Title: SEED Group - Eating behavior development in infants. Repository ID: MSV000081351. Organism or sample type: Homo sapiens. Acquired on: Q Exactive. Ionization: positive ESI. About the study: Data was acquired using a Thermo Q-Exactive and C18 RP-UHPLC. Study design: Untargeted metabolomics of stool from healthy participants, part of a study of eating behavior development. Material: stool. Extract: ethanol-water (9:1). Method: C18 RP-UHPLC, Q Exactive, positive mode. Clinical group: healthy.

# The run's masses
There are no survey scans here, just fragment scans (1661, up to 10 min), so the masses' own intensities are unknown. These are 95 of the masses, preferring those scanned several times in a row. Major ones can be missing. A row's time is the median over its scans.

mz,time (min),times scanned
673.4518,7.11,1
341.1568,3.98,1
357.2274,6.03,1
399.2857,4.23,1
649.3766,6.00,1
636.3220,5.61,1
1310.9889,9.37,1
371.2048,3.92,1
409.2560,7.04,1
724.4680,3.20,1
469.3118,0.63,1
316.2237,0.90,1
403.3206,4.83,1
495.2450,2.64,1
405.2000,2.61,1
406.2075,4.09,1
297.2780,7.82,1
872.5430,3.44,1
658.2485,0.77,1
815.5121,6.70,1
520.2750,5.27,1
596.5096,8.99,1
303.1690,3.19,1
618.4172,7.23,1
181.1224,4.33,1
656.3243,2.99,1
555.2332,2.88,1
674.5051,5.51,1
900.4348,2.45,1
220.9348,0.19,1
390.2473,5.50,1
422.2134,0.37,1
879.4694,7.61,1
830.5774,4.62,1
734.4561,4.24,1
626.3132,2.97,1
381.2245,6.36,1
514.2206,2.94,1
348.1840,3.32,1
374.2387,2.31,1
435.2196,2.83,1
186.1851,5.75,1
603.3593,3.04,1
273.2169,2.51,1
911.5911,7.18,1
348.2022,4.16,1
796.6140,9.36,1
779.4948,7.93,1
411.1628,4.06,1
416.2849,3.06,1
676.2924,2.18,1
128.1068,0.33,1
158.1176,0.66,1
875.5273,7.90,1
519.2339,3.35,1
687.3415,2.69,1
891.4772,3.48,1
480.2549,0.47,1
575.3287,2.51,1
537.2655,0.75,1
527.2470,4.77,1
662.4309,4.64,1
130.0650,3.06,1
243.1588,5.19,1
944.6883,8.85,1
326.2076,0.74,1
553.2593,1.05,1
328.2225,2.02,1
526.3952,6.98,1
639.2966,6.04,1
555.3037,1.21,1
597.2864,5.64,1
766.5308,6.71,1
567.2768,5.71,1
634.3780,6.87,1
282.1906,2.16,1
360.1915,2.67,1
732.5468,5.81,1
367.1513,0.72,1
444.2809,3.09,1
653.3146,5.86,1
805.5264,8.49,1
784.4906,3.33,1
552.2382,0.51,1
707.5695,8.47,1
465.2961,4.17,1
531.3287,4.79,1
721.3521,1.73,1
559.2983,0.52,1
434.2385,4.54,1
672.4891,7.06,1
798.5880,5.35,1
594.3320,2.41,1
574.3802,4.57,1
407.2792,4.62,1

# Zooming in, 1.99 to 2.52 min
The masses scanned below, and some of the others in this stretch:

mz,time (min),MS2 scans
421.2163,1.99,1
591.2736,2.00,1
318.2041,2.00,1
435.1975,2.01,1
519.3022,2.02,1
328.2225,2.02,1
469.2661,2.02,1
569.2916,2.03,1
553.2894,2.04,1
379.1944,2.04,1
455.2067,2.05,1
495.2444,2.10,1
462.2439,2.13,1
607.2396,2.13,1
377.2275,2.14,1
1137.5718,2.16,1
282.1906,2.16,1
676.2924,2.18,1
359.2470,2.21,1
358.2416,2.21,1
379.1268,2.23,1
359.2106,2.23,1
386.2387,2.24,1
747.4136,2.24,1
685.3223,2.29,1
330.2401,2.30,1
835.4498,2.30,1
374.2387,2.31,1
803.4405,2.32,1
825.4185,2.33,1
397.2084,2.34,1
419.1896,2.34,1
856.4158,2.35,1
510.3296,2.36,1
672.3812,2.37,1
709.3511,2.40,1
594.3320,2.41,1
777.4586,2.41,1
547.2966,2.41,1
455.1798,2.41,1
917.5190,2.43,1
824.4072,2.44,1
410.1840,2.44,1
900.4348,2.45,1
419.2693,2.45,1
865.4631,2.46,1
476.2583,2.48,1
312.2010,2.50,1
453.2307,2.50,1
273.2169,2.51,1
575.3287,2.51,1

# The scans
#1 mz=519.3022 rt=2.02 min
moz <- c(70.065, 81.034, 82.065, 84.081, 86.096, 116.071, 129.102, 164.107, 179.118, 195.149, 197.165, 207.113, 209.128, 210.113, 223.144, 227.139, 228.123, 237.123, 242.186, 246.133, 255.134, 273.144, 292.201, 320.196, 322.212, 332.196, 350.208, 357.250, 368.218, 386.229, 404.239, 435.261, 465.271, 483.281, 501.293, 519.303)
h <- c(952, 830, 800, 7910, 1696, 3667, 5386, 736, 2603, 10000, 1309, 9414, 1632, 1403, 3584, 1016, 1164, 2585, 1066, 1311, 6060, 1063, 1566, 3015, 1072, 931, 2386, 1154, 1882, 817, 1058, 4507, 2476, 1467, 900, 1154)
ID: Likely formula C23H42N4O9 ([M+H]+, ion C23H43N4O9+).
Assigned peaks:
70.065 C4H8N+
81.034 C5H5O+
82.065 C5H8N+
84.081 C5H10N+
86.096 C5H12N+
116.071 C5H10NO2+
129.102 C6H13N2O+
164.107 C10H14NO+
179.118 C10H15N2O+
195.149 C11H19N2O+
197.165 C11H21N2O+
207.113 C11H15N2O2+
209.128 C11H17N2O2+
210.113 C11H16NO3+
223.144 C12H19N2O2+
227.139 C11H19N2O3+
228.123 C11H18NO4+
237.123 C12H17N2O3+
242.186 C12H24N3O2+
246.133 C11H20NO5+
255.134 C12H19N2O4+
273.144 C12H21N2O5+
292.201 C16H26N3O2+
322.212 C17H28N3O3+
350.208 C20H30O5+•
357.250 C17H33N4O4+
368.218 C18H30N3O5+
386.229 C18H32N3O6+
404.239 C18H34N3O7+
465.271 C23H37N4O6+ (loss of 3 H2O)
483.281 C23H39N4O7+ (loss of 2 H2O)
501.293 C23H41N4O8+ (loss of H2O)
519.303 C23H43N4O9+ (precursor)

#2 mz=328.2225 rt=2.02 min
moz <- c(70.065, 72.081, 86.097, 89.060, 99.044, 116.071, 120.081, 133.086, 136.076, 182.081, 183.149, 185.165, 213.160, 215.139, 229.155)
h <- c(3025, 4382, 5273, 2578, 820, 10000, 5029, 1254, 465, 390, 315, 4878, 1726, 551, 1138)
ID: Likely formula C16H29N3O4 ([M+H]+, ion C16H30N3O4+). Likely class: Carboxylic acids and derivatives.
Ranked candidates for C16H29N3O4 [M+H]+:
10% Ile-Val-Pro, CCC(C)C(N)C(=O)NC(C(=O)N1CCCC1C(=O)O)C(C)C
8% Val-Ile-Pro, CCC(C)C(NC(=O)C(N)C(C)C)C(=O)N1CCCC1C(=O)O
6% Leu-Val-Pro, CC(C)CC(N)C(=O)NC(C(=O)N1CCCC1C(=O)O)C(C)C
4% Val-Leu-Pro, CC(C)CC(NC(=O)C(N)C(C)C)C(=O)N1CCCC1C(=O)O
72% other
Assigned peaks:
70.065 C4H8N+
72.081 C4H10N+
86.097 C5H12N+
99.044 C5H7O2+
116.071 C5H10NO2+
120.081 C8H10N+
136.076 C8H10NO+
185.165 C10H21N2O+
213.160 C11H21N2O2+
215.139 C10H19N2O3+
229.155 C11H21N2O3+ (loss of C5H9NO)

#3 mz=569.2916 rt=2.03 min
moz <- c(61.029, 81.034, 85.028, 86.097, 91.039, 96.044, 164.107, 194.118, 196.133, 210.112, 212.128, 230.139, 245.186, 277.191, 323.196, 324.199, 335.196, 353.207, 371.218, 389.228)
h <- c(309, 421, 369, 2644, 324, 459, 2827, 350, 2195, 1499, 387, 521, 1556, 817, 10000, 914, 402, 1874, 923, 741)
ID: Best ion formula, uncertain: C25H41N6O9+. This ion alone may not settle the call.
Assigned peaks:
81.034 C5H5O+
86.097 C5H12N+
96.044 C5H6NO+
164.107 C10H14NO+
196.133 C11H18NO2+
210.112 C11H16NO3+
230.139 C11H20NO4+
245.186 C12H25N2O3+
277.191 C16H25N2O2+
323.196 C17H27N2O4+
335.196 C18H27N2O4+
353.207 C18H29N2O5+

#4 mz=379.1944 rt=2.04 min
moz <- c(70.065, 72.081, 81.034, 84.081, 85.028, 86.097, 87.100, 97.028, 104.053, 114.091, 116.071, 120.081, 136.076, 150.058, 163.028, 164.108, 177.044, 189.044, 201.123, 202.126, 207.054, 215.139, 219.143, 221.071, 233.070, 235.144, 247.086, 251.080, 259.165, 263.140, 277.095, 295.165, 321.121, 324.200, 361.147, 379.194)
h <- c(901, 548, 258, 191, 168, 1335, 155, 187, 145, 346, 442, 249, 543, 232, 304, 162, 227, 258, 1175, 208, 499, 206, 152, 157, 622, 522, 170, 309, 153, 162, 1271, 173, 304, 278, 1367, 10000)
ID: By mass alone: 164.108 C10H14NO+, 136.076 C8H10NO+, 120.081 C8H10N+, 116.071 C5H10NO2+, 86.097 C5H12N+, 85.028 C4H5O2+, 84.081 C5H10N+, 81.034 C5H5O+, 72.081 C4H10N+, 70.065 C4H8N+. Possible markers: 136.076 (tyrosine immonium), 120.081 (phenylalanine immonium), 86.097 (leucine or isoleucine immonium).

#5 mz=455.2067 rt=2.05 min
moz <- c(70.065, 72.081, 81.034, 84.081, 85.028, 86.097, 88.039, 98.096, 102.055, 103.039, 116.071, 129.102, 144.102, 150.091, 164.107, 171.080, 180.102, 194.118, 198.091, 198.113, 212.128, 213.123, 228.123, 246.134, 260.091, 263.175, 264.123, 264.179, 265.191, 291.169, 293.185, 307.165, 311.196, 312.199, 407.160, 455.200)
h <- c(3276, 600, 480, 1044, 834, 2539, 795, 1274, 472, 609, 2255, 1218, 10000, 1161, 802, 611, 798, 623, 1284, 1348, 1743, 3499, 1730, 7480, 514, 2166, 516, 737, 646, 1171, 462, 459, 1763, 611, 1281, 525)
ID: By mass alone: 150.091 C9H12NO+, 144.102 C7H14NO2+, 129.102 C6H13N2O+, 116.071 C5H10NO2+, 103.039 C4H7O3+, 98.096 C6H12N+, 88.039 C3H6NO2+, 86.097 C5H12N+, 85.028 C4H5O2+, 84.081 C5H10N+, 72.081 C4H10N+, 70.065 C4H8N+. Possible markers: 86.097 (leucine or isoleucine immonium), 70.065 (proline immonium). Tentative formulas, best first: C19H31N6O5S+ 0.10.

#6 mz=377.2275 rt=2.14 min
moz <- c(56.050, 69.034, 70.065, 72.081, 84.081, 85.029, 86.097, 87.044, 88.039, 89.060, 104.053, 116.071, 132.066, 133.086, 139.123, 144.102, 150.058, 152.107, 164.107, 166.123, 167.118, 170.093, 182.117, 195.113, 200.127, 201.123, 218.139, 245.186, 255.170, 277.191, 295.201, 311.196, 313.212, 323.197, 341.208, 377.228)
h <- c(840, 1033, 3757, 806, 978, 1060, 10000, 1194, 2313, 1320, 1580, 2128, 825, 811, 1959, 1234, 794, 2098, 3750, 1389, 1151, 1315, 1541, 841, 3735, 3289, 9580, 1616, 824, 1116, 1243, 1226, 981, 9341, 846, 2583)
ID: Best ion formula, uncertain: C17H33N2O7+.
Assigned peaks:
56.050 C3H6N+
69.034 C4H5O+
70.065 C4H8N+
72.081 C4H10N+
84.081 C5H10N+
85.029 C4H5O2+
86.097 C5H12N+
87.044 C4H7O2+
88.039 C3H6NO2+
89.060 C4H9O2+
116.071 C5H10NO2+
132.066 C5H10NO3+
139.123 C8H15N2+
144.102 C7H14NO2+
152.107 C9H14NO+
164.107 C10H14NO+
166.123 C10H16NO+
167.118 C9H15N2O+
182.117 C10H16NO2+
195.113 C10H15N2O2+
201.123 C9H17N2O3+
218.139 C10H20NO4+
245.186 C12H25N2O3+
255.170 C13H23N2O3+
277.191 C16H25N2O2+
295.201 C16H27N2O3+
311.196 C16H27N2O4+
313.212 C16H29N2O4+ (loss of CH2O2 + H2O)
323.197 C17H27N2O4+ (loss of 3 H2O)
341.208 C17H29N2O5+ (loss of 2 H2O)
377.228 C17H33N2O7+ (precursor)

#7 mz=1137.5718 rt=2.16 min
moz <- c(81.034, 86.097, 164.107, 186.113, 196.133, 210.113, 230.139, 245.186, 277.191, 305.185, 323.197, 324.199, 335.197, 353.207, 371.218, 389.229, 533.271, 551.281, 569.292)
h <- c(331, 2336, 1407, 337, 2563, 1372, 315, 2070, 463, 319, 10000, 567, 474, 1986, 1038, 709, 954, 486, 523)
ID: By mass alone: 164.107 C10H14NO+, 86.097 C5H12N+. Possible markers: 86.097 (leucine or isoleucine immonium).

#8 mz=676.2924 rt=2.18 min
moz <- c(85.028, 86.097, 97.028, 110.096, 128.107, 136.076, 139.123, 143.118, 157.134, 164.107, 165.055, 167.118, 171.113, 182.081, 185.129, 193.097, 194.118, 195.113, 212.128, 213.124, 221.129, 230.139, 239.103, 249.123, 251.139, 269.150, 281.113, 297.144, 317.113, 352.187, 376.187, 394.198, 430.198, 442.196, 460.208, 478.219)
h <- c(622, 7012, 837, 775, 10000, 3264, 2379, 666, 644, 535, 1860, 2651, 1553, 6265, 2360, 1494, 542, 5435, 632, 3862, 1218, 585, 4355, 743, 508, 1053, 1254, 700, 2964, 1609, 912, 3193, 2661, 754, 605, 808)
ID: Precursor loses C12H20O10 to 352.187. By mass alone: 164.107 C10H14NO+, 157.134 C8H17N2O+, 139.123 C8H15N2+, 136.076 C8H10NO+, 110.096 C7H12N+, 86.097 C5H12N+, 85.028 C4H5O2+. Possible markers: 136.076 (tyrosine immonium), 86.097 (leucine or isoleucine immonium).

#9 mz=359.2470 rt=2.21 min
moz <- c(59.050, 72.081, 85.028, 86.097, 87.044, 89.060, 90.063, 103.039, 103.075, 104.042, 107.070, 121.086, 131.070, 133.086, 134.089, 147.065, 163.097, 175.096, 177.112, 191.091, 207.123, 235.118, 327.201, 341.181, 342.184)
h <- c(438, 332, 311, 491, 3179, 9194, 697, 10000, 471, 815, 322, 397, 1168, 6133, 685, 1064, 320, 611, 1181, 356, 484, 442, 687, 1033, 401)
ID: By mass alone: 103.039 C4H7O3+, 89.060 C4H9O2+, 87.044 C4H7O2+. Possible markers: 89.060 (polyethylene glycol unit).

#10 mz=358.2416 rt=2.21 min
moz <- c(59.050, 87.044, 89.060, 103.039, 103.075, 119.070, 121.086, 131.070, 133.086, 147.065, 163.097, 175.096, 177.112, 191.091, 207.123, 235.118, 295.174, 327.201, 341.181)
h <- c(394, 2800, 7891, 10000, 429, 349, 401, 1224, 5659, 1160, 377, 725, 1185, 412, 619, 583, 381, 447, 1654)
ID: By mass alone: 103.039 C4H7O3+, 89.060 C4H9O2+, 87.044 C4H7O2+. Possible markers: 89.060 (polyethylene glycol unit).

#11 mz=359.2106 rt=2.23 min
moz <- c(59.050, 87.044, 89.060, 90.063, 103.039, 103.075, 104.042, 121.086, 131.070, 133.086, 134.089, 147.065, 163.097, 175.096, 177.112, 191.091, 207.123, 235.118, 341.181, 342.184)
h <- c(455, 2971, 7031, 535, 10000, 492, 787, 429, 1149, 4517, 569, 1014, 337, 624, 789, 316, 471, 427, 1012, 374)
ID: By mass alone: 103.039 C4H7O3+, 89.060 C4H9O2+, 87.044 C4H7O2+. Possible markers: 89.060 (polyethylene glycol unit).

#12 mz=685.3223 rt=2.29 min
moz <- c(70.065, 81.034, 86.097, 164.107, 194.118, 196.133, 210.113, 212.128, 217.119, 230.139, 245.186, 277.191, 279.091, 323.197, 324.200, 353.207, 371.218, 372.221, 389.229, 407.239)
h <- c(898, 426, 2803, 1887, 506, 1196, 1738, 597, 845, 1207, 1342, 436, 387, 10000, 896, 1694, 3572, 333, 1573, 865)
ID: By mass alone: 164.107 C10H14NO+, 86.097 C5H12N+, 70.065 C4H8N+. Possible markers: 86.097 (leucine or isoleucine immonium).

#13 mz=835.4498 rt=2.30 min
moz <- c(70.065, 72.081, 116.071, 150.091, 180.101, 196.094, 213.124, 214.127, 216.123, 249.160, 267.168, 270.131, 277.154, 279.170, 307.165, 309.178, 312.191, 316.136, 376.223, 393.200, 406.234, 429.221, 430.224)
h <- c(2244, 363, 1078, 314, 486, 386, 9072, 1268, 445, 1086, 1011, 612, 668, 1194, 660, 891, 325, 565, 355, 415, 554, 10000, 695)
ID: By mass alone: 116.071 C5H10NO2+, 70.065 C4H8N+. Possible markers: 70.065 (proline immonium).

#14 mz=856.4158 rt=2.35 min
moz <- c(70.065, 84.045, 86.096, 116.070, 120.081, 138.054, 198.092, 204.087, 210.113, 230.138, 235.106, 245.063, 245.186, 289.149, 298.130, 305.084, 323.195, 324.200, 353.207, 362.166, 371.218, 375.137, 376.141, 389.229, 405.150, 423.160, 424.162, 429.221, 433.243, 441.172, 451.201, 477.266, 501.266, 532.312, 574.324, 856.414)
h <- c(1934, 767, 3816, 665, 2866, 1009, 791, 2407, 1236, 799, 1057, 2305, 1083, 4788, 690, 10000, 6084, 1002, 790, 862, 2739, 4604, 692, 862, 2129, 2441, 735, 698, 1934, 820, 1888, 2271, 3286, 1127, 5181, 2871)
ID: Precursor loses C12H20O10 to 532.312. By mass alone: 120.081 C8H10N+, 116.070 C5H10NO2+, 86.096 C5H12N+, 84.045 C4H6NO+, 70.065 C4H8N+. Possible markers: 120.081 (phenylalanine immonium), 86.096 (leucine or isoleucine immonium), 70.065 (proline immonium).

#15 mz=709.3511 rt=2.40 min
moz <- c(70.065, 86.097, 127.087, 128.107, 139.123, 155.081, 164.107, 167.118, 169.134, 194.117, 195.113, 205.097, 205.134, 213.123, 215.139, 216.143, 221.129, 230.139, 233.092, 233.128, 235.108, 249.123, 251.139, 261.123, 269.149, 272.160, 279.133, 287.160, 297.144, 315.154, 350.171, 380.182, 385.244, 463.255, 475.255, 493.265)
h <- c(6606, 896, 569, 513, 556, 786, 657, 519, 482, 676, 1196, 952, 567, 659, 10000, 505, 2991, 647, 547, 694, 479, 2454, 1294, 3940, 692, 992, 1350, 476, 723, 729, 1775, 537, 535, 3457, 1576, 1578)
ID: By mass alone: 139.123 C8H15N2+, 86.097 C5H12N+, 70.065 C4H8N+. Possible markers: 70.065 (proline immonium).

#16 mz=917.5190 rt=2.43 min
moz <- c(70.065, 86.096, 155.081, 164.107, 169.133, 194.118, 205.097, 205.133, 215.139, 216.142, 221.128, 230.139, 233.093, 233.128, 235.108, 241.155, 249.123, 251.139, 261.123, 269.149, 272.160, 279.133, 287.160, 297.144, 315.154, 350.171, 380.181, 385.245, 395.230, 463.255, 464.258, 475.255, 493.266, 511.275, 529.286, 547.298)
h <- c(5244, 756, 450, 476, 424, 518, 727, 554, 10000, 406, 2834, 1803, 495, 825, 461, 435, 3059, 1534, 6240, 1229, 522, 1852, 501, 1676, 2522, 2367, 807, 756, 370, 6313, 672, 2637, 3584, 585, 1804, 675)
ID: By mass alone: 86.096 C5H12N+, 70.065 C4H8N+. Possible markers: 70.065 (proline immonium).

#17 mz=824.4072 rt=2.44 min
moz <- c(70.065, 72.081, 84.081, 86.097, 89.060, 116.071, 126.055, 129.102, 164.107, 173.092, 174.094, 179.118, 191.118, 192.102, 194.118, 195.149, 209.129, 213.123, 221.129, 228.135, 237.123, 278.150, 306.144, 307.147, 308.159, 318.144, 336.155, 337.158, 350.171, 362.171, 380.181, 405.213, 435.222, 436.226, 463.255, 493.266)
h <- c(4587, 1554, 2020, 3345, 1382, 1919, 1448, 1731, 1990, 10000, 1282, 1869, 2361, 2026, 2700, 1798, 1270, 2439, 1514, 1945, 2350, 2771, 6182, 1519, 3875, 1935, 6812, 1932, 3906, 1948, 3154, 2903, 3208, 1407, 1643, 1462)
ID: By mass alone: 173.092 C7H13N2O3+, 164.107 C10H14NO+, 126.055 C6H8NO2+, 116.071 C5H10NO2+, 89.060 C4H9O2+, 86.097 C5H12N+, 84.081 C5H10N+, 72.081 C4H10N+, 70.065 C4H8N+. Possible markers: 86.097 (leucine or isoleucine immonium), 84.081 (lysine or pipecolate immonium), 70.065 (proline immonium).

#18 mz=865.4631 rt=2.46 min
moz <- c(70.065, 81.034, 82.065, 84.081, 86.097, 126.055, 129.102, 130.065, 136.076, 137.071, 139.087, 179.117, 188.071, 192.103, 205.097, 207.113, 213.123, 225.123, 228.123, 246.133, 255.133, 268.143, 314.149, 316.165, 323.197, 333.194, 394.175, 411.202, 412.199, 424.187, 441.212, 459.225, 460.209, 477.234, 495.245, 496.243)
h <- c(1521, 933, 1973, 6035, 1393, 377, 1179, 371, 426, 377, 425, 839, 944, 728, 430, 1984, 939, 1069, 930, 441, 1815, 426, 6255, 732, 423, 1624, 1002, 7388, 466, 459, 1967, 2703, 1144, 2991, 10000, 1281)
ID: By mass alone: 86.097 C5H12N+, 84.081 C5H10N+, 82.065 C5H8N+, 70.065 C4H8N+. Possible markers: 84.081 (lysine or pipecolate immonium), 70.065 (proline immonium).

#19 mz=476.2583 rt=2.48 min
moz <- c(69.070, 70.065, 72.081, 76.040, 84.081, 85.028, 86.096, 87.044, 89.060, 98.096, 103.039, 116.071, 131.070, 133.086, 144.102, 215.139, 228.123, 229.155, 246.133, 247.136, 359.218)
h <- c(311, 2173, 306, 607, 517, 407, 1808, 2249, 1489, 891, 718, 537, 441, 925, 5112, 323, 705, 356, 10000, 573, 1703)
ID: By mass alone: 116.071 C5H10NO2+, 103.039 C4H7O3+, 98.096 C6H12N+, 89.060 C4H9O2+, 87.044 C4H7O2+, 86.096 C5H12N+, 84.081 C5H10N+, 76.040 C2H6NO2+, 70.065 C4H8N+. Possible markers: 86.096 (leucine or isoleucine immonium), 70.065 (proline immonium).

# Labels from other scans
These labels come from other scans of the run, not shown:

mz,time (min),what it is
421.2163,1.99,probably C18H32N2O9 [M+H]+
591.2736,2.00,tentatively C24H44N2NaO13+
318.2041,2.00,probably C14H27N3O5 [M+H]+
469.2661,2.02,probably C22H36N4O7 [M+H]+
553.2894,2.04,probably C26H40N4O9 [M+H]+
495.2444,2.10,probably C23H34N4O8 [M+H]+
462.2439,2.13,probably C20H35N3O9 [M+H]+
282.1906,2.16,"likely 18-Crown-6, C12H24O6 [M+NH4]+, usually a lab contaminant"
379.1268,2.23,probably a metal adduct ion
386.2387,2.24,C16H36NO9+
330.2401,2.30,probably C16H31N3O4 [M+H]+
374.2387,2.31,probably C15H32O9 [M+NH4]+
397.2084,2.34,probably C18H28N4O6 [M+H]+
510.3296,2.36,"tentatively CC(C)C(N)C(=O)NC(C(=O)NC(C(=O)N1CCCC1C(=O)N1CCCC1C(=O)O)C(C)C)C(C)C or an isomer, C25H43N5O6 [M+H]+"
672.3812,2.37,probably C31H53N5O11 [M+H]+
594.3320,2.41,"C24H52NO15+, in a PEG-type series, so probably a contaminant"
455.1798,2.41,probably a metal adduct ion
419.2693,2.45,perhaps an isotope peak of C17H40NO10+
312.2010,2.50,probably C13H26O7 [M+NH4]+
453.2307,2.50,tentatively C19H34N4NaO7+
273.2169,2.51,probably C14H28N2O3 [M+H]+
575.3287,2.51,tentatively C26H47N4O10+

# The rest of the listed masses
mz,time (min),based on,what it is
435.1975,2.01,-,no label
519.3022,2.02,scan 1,probably C23H42N4O9 [M+H]+
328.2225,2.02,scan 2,probably C16H29N3O4 [M+H]+
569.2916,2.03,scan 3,tentatively C25H41N6O9+
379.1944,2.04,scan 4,no label
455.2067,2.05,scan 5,no label
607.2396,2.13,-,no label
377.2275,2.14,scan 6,tentatively C17H33N2O7+
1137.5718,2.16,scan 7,no label
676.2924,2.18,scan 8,no label
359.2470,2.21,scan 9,no label
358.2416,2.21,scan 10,no label
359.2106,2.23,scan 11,no label
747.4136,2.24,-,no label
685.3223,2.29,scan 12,no label
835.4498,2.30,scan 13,no label
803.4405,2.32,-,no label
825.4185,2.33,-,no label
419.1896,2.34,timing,probably [M+Na]+ of the molecule that gives 397.2084 (C18H28N4O6)
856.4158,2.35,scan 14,no label
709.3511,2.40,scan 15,no label
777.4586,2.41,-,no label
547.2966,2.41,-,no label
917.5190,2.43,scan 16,no label
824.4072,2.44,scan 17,no label
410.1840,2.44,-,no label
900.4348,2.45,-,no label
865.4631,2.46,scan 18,no label
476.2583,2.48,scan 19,no label

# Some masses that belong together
- At 2.34 min, 2 masses probably come from one molecule, C18H28N4O6: 397.2084 [M+H]+ and 419.1896 [M+Na]+.